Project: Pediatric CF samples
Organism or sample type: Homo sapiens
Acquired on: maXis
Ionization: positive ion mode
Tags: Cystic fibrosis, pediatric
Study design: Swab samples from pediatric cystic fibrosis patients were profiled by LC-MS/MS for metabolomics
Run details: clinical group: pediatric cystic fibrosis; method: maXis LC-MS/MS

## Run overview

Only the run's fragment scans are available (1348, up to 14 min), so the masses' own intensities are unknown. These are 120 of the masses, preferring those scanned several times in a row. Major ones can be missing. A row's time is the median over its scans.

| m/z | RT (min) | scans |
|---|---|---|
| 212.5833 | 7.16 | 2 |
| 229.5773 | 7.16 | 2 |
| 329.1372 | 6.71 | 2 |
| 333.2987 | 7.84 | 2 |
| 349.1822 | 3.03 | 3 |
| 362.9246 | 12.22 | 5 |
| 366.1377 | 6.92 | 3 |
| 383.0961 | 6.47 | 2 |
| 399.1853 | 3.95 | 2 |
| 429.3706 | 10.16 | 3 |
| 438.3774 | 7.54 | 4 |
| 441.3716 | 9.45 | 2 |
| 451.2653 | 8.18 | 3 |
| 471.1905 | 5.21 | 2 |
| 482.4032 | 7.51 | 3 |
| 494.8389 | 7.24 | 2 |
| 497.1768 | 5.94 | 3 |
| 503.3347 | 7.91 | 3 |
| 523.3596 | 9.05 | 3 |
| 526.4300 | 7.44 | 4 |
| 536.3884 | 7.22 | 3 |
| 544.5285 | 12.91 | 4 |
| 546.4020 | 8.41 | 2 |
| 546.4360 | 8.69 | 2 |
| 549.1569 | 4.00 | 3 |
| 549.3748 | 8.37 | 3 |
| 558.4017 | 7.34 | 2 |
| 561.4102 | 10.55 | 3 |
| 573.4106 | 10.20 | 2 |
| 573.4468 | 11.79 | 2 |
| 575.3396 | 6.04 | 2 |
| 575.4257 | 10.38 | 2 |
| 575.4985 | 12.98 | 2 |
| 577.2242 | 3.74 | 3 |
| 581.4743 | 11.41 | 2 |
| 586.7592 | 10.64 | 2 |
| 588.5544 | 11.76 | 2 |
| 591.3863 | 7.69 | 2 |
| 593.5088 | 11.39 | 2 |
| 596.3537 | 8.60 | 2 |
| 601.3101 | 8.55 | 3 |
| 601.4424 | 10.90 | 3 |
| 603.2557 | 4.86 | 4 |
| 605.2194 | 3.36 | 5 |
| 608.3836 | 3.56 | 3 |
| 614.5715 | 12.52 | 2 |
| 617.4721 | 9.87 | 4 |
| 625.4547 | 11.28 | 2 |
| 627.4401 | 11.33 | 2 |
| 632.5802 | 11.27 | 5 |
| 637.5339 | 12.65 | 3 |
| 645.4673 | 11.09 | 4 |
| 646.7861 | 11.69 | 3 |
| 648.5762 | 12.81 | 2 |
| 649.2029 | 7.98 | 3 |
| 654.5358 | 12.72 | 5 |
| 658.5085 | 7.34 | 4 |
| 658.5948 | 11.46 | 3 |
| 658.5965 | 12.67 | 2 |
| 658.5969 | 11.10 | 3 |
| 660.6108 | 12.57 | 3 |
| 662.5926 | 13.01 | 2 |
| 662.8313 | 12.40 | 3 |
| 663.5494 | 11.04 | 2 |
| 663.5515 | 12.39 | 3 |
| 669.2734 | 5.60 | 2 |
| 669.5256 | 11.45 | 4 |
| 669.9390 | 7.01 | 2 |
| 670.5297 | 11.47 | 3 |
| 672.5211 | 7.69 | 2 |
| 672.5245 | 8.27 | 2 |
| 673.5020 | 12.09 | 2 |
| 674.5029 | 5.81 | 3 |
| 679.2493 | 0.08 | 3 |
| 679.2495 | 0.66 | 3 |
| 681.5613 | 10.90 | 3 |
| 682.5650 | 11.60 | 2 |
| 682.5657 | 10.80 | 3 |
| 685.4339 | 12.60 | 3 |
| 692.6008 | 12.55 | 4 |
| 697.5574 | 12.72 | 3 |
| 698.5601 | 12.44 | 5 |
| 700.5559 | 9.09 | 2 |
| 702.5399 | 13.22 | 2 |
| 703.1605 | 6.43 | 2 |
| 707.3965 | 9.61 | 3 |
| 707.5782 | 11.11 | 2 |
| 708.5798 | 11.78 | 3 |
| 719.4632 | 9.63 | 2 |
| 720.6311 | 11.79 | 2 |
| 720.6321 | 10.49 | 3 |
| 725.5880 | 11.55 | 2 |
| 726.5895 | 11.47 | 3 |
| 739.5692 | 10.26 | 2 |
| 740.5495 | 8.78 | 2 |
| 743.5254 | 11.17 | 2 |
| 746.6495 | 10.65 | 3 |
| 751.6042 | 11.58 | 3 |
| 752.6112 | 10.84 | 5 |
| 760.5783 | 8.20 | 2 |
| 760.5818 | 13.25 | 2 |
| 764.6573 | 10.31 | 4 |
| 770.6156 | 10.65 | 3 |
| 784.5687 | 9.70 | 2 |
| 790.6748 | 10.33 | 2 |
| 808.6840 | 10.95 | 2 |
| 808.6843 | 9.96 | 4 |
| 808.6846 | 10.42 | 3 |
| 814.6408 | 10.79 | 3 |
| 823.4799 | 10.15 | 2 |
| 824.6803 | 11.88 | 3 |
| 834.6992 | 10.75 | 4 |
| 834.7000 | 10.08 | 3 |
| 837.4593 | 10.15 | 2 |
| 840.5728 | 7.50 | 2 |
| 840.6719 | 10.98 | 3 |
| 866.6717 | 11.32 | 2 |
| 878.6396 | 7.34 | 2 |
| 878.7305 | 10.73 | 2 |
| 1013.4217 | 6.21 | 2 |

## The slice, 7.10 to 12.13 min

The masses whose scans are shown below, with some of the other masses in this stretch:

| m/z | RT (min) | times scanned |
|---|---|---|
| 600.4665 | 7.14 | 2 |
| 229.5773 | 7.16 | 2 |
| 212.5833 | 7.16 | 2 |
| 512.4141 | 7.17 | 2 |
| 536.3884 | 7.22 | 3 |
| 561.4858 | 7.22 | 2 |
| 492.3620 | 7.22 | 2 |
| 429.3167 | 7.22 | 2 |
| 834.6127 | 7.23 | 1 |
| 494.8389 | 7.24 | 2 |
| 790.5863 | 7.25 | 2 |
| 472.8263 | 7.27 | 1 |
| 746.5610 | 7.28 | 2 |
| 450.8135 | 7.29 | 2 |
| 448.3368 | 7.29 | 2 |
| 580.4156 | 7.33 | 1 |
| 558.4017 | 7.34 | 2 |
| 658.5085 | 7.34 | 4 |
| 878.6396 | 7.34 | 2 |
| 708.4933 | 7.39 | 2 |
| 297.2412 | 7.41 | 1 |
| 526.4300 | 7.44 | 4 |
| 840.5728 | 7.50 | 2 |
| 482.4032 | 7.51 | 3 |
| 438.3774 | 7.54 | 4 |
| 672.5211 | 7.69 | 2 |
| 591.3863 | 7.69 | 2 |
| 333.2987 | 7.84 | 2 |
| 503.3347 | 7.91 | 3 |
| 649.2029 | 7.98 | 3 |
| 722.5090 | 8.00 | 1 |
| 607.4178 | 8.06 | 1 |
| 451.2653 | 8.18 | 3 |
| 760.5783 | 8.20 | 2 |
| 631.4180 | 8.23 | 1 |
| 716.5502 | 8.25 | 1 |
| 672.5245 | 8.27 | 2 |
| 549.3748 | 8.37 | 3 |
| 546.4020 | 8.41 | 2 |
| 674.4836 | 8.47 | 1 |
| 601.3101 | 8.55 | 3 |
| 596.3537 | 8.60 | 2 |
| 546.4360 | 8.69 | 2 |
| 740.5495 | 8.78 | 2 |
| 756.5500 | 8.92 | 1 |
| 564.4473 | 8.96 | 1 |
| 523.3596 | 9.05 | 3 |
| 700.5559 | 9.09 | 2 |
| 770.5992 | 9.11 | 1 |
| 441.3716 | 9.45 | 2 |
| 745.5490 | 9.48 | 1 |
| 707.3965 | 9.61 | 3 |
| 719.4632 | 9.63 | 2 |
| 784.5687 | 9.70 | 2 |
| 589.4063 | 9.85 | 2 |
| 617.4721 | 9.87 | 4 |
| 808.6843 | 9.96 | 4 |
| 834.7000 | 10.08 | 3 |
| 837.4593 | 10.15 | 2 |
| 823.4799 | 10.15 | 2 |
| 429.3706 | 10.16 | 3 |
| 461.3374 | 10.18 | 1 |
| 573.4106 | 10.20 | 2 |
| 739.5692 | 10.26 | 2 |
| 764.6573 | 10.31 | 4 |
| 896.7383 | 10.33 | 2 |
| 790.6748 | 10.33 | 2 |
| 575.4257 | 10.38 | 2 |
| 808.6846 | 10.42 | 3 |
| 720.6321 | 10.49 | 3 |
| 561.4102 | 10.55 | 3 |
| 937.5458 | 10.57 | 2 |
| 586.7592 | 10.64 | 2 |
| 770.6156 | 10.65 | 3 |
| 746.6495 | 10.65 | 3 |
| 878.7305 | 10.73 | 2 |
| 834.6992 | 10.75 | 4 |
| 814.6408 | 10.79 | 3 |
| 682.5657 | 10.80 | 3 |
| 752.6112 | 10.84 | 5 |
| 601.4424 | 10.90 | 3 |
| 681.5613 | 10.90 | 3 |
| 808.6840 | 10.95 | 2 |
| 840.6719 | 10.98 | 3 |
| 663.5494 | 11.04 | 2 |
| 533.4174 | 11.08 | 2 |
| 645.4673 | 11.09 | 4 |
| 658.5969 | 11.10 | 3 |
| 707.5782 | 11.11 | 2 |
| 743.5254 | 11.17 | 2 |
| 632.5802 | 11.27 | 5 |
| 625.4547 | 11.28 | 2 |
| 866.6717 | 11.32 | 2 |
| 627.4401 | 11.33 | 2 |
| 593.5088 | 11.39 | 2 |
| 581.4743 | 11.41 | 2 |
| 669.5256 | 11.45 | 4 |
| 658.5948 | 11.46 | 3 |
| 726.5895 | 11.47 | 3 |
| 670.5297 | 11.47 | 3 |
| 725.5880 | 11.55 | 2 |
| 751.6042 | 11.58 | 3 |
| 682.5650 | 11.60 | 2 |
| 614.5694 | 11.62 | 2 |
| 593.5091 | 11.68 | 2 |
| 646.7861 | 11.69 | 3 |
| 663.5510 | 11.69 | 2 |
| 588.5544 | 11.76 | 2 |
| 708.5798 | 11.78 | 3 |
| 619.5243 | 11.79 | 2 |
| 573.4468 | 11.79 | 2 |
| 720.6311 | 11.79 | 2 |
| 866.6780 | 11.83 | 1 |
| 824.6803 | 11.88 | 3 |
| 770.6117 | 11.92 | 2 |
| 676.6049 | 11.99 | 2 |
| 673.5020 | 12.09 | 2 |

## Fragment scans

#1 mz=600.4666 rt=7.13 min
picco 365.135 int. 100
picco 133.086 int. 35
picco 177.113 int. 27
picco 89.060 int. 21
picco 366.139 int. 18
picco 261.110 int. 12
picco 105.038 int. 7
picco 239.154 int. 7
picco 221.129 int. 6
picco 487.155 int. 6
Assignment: Ion formula C30H66NO10+; adduct and structure open. This scan alone may not settle the call. Much of the strong signal is not assigned to this ion.

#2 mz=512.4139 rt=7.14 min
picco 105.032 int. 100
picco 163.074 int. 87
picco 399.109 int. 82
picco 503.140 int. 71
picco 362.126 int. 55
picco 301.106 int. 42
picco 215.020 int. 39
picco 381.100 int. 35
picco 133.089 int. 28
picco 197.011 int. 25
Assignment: Peaks explained: 163.074 C10H11O2+, 105.032 C7H5O+. Ion formula probably C26H58NO8+. Much of the strong signal is not assigned to this ion.

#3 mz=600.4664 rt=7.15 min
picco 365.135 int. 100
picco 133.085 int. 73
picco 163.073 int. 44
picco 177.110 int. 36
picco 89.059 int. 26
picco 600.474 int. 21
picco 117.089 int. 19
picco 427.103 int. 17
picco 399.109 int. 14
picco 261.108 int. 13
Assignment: Fragment formulas: 133.085 C6H13O3+, 89.059 C4H9O2+. Ion formula C30H66NO10+; adduct and structure open. Much of the strong signal is not assigned to this ion.

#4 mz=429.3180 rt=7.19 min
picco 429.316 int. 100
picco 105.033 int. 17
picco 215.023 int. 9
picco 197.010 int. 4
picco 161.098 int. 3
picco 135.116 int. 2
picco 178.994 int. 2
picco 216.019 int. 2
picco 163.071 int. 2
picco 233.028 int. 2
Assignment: Unassigned.

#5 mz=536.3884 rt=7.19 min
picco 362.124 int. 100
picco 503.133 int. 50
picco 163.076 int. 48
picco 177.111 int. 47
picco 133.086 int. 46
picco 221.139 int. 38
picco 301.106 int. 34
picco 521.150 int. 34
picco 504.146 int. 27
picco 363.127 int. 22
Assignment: Small ions: 133.086 C6H13O3+. Often a marker: 133.086 (polyethylene glycol unit); isomers are possible.

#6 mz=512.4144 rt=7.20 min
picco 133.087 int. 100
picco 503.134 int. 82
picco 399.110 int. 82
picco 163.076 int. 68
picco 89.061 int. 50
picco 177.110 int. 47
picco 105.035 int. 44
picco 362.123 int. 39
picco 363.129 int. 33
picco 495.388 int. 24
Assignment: Precursor loses NH3 to 495.388. Likely formula C26H54O8 ([M+NH4]+, ion C26H58NO8+). Much of the strong signal is not assigned to this ion.

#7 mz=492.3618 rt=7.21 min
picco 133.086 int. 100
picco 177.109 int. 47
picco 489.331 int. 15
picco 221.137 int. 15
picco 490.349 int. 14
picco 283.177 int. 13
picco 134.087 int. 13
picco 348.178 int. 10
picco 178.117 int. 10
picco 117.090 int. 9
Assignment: Small ions: 133.086 C6H13O3+. Often a marker: 133.086 (polyethylene glycol unit); isomers are possible.

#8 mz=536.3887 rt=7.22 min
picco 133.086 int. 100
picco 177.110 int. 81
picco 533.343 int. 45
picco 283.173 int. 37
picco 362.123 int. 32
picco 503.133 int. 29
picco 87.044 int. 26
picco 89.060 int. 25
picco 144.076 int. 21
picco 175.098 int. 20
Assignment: Small ions: 144.076 C5H10N3O2+, 133.086 C6H13O3+, 89.060 C4H9O2+, 87.044 C4H7O2+. Often a marker: 133.086 (polyethylene glycol unit), 89.060 (polyethylene glycol unit); isomers are possible.

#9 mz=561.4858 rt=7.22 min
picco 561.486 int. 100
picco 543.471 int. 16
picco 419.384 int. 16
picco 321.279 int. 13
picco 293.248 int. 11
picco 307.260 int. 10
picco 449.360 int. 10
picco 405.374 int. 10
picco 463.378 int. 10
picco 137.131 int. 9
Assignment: Ion formula probably C36H65O4+. This scan alone may not settle the call.

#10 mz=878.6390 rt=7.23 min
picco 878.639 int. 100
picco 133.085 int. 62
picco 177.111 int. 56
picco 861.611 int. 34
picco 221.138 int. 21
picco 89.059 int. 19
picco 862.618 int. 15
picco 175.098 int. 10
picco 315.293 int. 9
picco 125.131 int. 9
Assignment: Precursor loses NH3 to 861.611. Assigned product ions: 861.611 C43H89O16+, 177.111 C8H17O4+, 133.085 C6H13O3+. Ion formula probably C43H92NO16+.
Structure candidates for C43H88O16 [M+NH4]+, most likely first:
- 42% CCCCCCCCCCCCCOCCOCCOCCOCCOCCOCCOCCOCCOCCOCCOCCOCCOCCOCCOCCO
- 7% CC(C)CCCCCCCCCCOCCOCCOCCOCCOCCOCCOCCOCCOCCOCCOCCOCCOCCOCCOCCO
- 51% something else

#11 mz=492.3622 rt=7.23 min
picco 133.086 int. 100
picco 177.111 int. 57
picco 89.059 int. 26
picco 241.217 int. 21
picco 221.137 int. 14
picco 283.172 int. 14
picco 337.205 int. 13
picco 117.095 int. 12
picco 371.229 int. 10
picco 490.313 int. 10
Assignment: Small ions: 133.086 C6H13O3+, 89.059 C4H9O2+. Often a marker: 133.086 (polyethylene glycol unit), 89.059 (polyethylene glycol unit); isomers are possible.

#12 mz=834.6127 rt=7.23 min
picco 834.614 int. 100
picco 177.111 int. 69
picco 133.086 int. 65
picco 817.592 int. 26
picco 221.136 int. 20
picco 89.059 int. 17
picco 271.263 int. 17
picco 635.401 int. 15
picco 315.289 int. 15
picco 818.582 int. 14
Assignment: Ion formula probably C41H88NO15+. This scan alone may not settle the call.

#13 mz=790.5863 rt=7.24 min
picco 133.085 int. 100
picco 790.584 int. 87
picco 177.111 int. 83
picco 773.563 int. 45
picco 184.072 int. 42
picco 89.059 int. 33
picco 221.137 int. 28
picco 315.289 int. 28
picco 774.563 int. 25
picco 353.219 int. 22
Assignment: Small ions: 89.059 C4H9O2+. Often a marker: 89.059 (polyethylene glycol unit); isomers are possible.

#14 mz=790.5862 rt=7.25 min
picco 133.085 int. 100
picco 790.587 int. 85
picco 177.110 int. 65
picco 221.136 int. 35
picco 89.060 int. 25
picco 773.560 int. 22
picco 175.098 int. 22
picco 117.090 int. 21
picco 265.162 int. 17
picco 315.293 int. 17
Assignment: Precursor loses NH3 to 773.560. Ion formula probably C39H84NO14+. This scan alone may not settle the call.

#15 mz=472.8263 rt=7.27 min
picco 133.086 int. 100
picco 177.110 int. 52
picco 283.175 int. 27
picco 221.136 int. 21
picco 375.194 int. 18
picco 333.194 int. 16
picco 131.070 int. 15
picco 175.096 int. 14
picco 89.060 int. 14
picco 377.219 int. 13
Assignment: Small ions: 133.086 C6H13O3+, 131.070 C6H11O3+, 89.060 C4H9O2+. Often a marker: 133.086 (polyethylene glycol unit); isomers are possible.

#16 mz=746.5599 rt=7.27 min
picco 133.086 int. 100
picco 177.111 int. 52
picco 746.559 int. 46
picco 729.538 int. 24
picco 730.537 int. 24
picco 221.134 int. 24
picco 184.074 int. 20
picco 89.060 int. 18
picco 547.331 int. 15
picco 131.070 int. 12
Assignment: Likely formula C37H76O13 ([M+NH4]+, ion C37H80NO13+). Likely class: Organooxygen compounds. This scan alone may not settle the call.
Structure candidates for C37H76O13 [M+NH4]+, most likely first:
- 11% CCCCCCCCCCCCCOCCOCCOCCOCCOCCOCCOCCOCCOCCOCCOCCOCCO
- 89% something else

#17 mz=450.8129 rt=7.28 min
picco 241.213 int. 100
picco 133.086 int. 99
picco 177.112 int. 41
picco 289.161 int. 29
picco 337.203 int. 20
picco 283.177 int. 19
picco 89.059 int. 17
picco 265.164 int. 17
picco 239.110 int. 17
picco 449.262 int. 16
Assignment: Small ions: 133.086 C6H13O3+, 89.059 C4H9O2+. Often a marker: 133.086 (polyethylene glycol unit), 89.059 (polyethylene glycol unit); isomers are possible.

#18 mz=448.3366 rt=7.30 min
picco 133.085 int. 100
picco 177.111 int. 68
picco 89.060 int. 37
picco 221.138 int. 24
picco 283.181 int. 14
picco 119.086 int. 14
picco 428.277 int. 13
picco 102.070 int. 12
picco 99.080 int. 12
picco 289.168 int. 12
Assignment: Small ions: 99.080 C6H11O+, 89.060 C4H9O2+. Often a marker: 89.060 (polyethylene glycol unit); isomers are possible.

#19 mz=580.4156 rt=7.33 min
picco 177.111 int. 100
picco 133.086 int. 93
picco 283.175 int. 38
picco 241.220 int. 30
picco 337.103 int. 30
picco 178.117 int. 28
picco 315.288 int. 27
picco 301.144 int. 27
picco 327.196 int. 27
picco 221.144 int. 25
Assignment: Small ions: 133.086 C6H13O3+. Often a marker: 133.086 (polyethylene glycol unit); isomers are possible.

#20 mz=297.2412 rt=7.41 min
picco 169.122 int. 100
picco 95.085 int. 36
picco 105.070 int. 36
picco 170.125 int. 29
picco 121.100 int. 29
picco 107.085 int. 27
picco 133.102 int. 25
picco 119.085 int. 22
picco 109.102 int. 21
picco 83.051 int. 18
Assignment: Peaks explained: 169.122 C10H17O2+, 105.070 C8H9+, 95.085 C7H11+. Ion formula C18H33O3+; adduct and structure open.

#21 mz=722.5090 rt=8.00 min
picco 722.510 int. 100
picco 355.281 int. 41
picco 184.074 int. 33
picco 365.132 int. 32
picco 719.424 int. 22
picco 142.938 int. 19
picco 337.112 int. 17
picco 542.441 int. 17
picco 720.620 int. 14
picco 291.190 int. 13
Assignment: The ion is best explained as C41H73NO7P+.

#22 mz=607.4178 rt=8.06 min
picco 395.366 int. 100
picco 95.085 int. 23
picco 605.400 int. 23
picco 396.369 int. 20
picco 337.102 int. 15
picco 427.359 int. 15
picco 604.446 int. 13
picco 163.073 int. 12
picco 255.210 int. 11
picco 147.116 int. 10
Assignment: Fragment formulas: 395.366 C29H47+, 255.210 C19H27+, 147.116 C11H15+, 95.085 C7H11+. Ion formula C35H59O8+; adduct and structure open.

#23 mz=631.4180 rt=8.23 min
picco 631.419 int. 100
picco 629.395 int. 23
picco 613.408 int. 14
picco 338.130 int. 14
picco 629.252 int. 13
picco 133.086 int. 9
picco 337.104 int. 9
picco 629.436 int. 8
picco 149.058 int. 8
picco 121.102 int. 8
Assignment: Precursor loses H2O to 613.408. Small ions: 133.086 C6H13O3+. Often a marker: 133.086 (polyethylene glycol unit); isomers are possible.

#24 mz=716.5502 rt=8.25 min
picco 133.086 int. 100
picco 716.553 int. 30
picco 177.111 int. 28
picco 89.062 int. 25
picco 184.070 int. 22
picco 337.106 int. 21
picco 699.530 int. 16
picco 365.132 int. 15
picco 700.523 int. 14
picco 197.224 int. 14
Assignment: Fragment formulas: 177.111 C8H17O4+, 133.086 C6H13O3+. Likely formula C36H74O12 ([M+NH4]+, ion C36H78NO12+).
Structure candidates for C36H74O12 [M+NH4]+, most likely first:
- 18% CCCCCCCCCCCCCCOCCOCCOCCOCCOCCOCCOCCOCCOCCOCCOCCO
- 82% something else

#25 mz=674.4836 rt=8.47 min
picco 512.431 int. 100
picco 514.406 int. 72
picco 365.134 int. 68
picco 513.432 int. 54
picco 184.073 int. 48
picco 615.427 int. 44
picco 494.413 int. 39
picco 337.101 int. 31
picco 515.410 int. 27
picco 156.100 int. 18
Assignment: Precursor loses C6H10O5 to 512.431.

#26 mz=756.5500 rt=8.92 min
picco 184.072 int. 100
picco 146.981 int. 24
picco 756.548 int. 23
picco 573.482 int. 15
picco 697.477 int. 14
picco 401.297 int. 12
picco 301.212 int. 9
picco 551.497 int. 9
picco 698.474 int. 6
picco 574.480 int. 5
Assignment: Precursor loses C3H9N to 697.477. Peaks explained: 698.474 C38H69NO8P+, 697.477 C39H70O8P+, 184.072 C5H15NO4P+. Likely formula C42H78NO8P ([M+H]+, ion C42H79NO8P+). Likely class: Glycerophospholipids.

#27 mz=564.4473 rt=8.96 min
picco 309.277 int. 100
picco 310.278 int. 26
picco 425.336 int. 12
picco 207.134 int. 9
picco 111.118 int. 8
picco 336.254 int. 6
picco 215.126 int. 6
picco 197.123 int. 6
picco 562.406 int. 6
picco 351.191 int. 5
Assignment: [M+NH4]+ of C30H58O8; a weak lead is CCCCCCCCC=CCCCCCCCC(=O)OCCOCCOCCOCCOCCOCCO or something close to it. This scan alone may not settle the call.

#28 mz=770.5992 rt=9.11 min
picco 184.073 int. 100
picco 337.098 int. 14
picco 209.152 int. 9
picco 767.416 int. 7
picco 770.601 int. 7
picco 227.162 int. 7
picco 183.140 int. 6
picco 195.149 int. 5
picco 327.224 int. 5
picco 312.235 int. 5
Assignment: Assigned ions: 209.152 C13H21O2+, 184.073 C5H15NO4P+. ether phosphatidylcholine; PC O-36:3; C44H84NO7P; [M+H]+. Sum composition; the individual chains are not resolved.

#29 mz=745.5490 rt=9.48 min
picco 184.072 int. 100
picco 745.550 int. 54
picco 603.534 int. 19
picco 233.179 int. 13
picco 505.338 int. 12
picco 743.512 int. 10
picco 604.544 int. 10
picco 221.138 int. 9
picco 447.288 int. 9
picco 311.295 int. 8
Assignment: No annotation.

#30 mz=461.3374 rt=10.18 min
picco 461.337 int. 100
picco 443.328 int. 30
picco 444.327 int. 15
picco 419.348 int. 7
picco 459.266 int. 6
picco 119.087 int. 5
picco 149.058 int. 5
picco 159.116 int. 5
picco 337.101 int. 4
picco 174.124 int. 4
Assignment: Precursor loses H2O to 443.328. Small ions: 159.116 C12H15+.

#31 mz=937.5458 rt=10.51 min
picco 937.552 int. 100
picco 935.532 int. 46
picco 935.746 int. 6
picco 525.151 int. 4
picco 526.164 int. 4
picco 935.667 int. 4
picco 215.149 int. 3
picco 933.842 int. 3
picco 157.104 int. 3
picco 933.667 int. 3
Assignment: No confident match or formula.

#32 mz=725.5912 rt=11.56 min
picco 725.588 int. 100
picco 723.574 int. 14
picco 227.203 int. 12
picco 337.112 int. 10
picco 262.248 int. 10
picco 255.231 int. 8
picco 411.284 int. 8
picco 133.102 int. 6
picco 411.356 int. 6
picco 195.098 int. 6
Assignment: Small ions: 133.102 C10H13+.

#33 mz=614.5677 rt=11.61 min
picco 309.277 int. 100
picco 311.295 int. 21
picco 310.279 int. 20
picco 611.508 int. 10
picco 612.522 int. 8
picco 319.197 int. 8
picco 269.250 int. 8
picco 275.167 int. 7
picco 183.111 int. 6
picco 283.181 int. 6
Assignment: Ion formula probably C37H76NO5+. This scan alone may not settle the call.

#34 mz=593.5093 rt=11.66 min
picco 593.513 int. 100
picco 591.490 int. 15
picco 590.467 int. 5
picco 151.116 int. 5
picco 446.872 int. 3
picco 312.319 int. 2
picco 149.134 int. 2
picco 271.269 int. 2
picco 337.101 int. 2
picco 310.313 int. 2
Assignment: Ion formula probably C35H70NaO5+. This ion alone may not settle the call.

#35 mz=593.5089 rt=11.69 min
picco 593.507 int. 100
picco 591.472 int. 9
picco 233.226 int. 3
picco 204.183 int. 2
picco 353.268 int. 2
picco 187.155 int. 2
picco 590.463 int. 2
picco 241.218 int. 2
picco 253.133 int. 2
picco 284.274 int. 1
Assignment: Ion formula probably C35H70NaO5+. This ion alone may not settle the call.

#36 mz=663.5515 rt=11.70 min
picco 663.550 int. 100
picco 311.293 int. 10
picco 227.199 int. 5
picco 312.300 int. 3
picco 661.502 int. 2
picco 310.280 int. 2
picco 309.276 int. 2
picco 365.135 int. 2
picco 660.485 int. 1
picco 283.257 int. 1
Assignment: Ion formula probably C41H75O6+. This scan alone may not settle the call.

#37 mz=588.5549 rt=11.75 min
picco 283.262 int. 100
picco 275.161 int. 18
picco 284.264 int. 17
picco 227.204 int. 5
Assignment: [M+NH4]+ of C35H70O5; a weak lead is 2-[2-(2-tridecoxyethoxy)ethoxy]ethyl hexadecanoate, CCCCCCCCCCCCCCCC(=O)OCCOCCOCCOCCCCCCCCCCCCC or something close to it.

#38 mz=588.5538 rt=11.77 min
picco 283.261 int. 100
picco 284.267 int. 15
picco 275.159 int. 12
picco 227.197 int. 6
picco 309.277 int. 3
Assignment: [M+NH4]+ of C35H70O5; a weak lead is 2-[2-(2-tridecoxyethoxy)ethoxy]ethyl hexadecanoate, CCCCCCCCCCCCCCCC(=O)OCCOCCOCCOCCCCCCCCCCCCC or something close to it.

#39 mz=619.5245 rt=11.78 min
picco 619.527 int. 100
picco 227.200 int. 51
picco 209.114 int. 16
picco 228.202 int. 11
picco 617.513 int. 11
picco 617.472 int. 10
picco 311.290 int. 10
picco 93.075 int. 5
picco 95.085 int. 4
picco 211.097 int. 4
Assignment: Ion formula probably C37H72NaO5+. This ion alone may not settle the call.

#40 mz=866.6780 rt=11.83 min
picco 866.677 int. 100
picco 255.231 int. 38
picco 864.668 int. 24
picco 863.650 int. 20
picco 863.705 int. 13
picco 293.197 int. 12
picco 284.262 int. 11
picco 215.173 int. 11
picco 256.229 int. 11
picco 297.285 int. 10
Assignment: No confident match or formula.

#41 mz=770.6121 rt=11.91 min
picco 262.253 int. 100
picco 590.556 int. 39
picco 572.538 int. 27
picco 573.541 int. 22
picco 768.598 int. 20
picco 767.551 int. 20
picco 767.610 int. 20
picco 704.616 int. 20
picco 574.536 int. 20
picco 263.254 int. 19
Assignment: Fragments: 574.536 C34H72NO5+, 573.541 C35H73O5+, 572.538 C38H70NO2+, 262.253 C18H32N+. Likely formula C44H83NO9 ([M+H]+, ion C44H84NO9+).

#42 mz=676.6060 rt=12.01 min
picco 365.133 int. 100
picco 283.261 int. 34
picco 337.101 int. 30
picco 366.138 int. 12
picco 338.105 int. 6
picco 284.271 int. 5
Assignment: Ion formula probably C39H82NO7+.

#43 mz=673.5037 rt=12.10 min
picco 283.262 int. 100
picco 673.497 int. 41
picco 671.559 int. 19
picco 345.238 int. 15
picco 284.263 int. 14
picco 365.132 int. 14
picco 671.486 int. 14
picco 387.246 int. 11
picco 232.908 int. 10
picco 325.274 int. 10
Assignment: Unassigned.

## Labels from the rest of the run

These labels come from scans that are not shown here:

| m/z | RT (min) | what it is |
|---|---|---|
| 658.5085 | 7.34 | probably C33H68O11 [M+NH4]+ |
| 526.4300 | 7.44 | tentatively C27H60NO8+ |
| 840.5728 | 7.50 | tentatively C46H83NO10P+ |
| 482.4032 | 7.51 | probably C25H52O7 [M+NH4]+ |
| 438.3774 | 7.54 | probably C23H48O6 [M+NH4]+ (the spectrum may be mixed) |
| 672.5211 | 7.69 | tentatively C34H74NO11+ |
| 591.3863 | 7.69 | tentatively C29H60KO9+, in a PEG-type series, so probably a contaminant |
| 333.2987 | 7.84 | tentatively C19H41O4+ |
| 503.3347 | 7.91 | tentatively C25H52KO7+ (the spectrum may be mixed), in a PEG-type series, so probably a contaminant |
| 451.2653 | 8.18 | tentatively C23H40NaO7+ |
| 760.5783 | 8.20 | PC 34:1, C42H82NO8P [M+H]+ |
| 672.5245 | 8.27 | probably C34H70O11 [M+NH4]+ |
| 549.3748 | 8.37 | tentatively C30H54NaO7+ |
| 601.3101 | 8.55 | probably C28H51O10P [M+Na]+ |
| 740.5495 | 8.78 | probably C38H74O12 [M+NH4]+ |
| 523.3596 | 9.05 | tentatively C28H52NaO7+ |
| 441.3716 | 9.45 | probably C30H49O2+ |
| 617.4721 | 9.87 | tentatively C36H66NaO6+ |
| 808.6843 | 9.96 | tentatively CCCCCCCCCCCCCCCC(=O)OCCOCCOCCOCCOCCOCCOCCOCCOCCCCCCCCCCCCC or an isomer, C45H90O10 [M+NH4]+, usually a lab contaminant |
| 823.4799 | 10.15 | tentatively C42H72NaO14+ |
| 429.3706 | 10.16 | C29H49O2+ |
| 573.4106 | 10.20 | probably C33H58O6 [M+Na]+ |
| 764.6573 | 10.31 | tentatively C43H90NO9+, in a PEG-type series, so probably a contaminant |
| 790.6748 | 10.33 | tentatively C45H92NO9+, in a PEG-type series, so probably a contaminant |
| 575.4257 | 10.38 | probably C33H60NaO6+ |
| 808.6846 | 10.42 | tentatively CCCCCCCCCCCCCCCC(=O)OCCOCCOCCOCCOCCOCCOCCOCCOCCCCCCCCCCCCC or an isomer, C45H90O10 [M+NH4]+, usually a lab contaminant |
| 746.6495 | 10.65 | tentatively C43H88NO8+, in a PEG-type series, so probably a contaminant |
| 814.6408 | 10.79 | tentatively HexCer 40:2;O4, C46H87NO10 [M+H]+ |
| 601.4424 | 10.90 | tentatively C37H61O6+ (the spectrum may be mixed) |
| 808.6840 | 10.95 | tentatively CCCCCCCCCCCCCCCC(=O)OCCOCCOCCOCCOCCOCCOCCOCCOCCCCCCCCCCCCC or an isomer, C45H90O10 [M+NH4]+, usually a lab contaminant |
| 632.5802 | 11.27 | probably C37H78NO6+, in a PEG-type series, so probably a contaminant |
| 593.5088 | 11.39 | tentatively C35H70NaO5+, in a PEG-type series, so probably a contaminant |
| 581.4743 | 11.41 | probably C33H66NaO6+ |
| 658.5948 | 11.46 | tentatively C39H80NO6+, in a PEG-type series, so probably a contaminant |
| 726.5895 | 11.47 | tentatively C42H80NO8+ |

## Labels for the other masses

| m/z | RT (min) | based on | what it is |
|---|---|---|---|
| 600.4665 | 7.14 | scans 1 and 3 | probably C30H66NO10+ (the spectrum may be mixed) |
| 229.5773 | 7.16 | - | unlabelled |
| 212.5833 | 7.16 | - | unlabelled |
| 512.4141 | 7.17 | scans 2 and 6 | probably C26H54O8 [M+NH4]+ (the spectrum may be mixed) |
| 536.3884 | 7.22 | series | likely a PEG-type polymer or detergent, in a series 44.026 Da apart in neutral mass |
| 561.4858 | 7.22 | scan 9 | tentatively C36H65O4+ |
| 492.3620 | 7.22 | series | likely a PEG-type polymer or detergent, in a series 44.026 Da apart in neutral mass |
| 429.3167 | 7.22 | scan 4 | unlabelled |
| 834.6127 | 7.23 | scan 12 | tentatively C41H88NO15+ |
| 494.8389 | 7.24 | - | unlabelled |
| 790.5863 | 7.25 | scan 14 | tentatively C39H84NO14+ |
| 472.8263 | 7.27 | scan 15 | unlabelled |
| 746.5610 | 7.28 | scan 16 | probably C37H76O13 [M+NH4]+ |
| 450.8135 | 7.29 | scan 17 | unlabelled |
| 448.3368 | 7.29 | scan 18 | unlabelled |
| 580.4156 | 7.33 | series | likely a PEG-type polymer or detergent, in a series 44.026 Da apart in neutral mass |
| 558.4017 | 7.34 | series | likely a PEG-type polymer or detergent, in a series 44.026 Da apart in neutral mass |
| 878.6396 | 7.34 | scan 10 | tentatively C43H92NO16+ |
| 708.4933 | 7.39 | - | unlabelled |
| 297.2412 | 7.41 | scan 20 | C18H33O3+ |
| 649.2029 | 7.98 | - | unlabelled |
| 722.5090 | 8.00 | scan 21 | C41H73NO7P+ |
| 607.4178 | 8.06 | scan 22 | C35H59O8+ |
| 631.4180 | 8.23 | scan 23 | unlabelled |
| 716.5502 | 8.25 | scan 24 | probably C36H74O12 [M+NH4]+ |
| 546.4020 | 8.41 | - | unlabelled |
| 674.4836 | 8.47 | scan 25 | unlabelled |
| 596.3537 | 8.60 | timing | probably [M+NH4]+ of the molecule that gives 601.3101 (C28H51O10P) |
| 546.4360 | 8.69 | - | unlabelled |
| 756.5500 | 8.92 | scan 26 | probably C42H78NO8P [M+H]+ |
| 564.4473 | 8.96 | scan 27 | tentatively CCCCCCCCC=CCCCCCCCC(=O)OCCOCCOCCOCCOCCOCCO or an isomer, C30H58O8 [M+NH4]+, usually a lab contaminant |
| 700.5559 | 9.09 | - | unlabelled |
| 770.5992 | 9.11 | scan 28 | PC O-36:3, C44H84NO7P [M+H]+ |
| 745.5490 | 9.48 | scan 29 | unlabelled |
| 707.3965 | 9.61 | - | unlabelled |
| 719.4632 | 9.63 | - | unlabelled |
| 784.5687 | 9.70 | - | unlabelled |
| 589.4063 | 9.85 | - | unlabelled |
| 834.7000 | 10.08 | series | likely a PEG-type polymer or detergent, in a series 44.026 Da apart in neutral mass |
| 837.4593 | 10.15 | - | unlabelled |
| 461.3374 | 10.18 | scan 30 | unlabelled |
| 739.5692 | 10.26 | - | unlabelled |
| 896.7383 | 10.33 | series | likely a PEG-type polymer or detergent, in a series 44.026 Da apart in neutral mass |
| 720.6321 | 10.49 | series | likely a PEG-type polymer or detergent, in a series 44.026 Da apart in neutral mass |
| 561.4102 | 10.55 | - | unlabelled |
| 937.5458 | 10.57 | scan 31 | unlabelled |
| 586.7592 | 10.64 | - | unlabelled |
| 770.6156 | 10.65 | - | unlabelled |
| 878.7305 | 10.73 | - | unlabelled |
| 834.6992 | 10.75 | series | likely a PEG-type polymer or detergent, in a series 44.026 Da apart in neutral mass |
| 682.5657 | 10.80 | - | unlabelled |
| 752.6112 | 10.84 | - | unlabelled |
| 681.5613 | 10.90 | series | likely a PEG-type polymer or detergent, in a series 44.026 Da apart in neutral mass |
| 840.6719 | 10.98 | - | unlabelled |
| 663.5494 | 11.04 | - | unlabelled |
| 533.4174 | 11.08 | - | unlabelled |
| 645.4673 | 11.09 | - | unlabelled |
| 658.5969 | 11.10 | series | likely a PEG-type polymer or detergent, in a series 44.026 Da apart in neutral mass |
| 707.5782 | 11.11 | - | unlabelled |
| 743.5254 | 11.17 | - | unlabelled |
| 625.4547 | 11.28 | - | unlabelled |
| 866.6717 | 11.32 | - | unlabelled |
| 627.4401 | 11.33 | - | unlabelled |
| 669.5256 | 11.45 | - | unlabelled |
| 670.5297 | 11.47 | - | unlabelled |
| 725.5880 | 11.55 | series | likely a PEG-type polymer or detergent, in a series 44.026 Da apart in neutral mass |
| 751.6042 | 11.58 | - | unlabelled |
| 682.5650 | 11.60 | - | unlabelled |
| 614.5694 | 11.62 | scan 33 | tentatively C37H76NO5+, in a PEG-type series, so probably a contaminant |
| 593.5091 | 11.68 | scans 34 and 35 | tentatively C35H70NaO5+, in a PEG-type series, so probably a contaminant |
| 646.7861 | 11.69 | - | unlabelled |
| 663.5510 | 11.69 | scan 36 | tentatively C41H75O6+ |
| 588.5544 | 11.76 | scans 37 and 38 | tentatively 2-[2-(2-tridecoxyethoxy)ethoxy]ethyl hexadecanoate or an isomer, C35H70O5 [M+NH4]+, usually a lab contaminant |
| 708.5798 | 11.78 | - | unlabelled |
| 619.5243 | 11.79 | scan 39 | tentatively C37H72NaO5+ |
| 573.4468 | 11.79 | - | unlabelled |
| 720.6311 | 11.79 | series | likely a PEG-type polymer or detergent, in a series 44.026 Da apart in neutral mass |
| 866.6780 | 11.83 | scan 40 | unlabelled |
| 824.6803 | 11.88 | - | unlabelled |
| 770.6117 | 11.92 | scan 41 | probably C44H83NO9 [M+H]+ |
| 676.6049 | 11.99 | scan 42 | tentatively C39H82NO7+, in a PEG-type series, so probably a contaminant |
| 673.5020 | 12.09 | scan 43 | unlabelled |

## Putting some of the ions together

- At 8.55 min, 2 masses probably come from one molecule, C28H51O10P: 601.3101 [M+Na]+ and 596.3537 [M+NH4]+.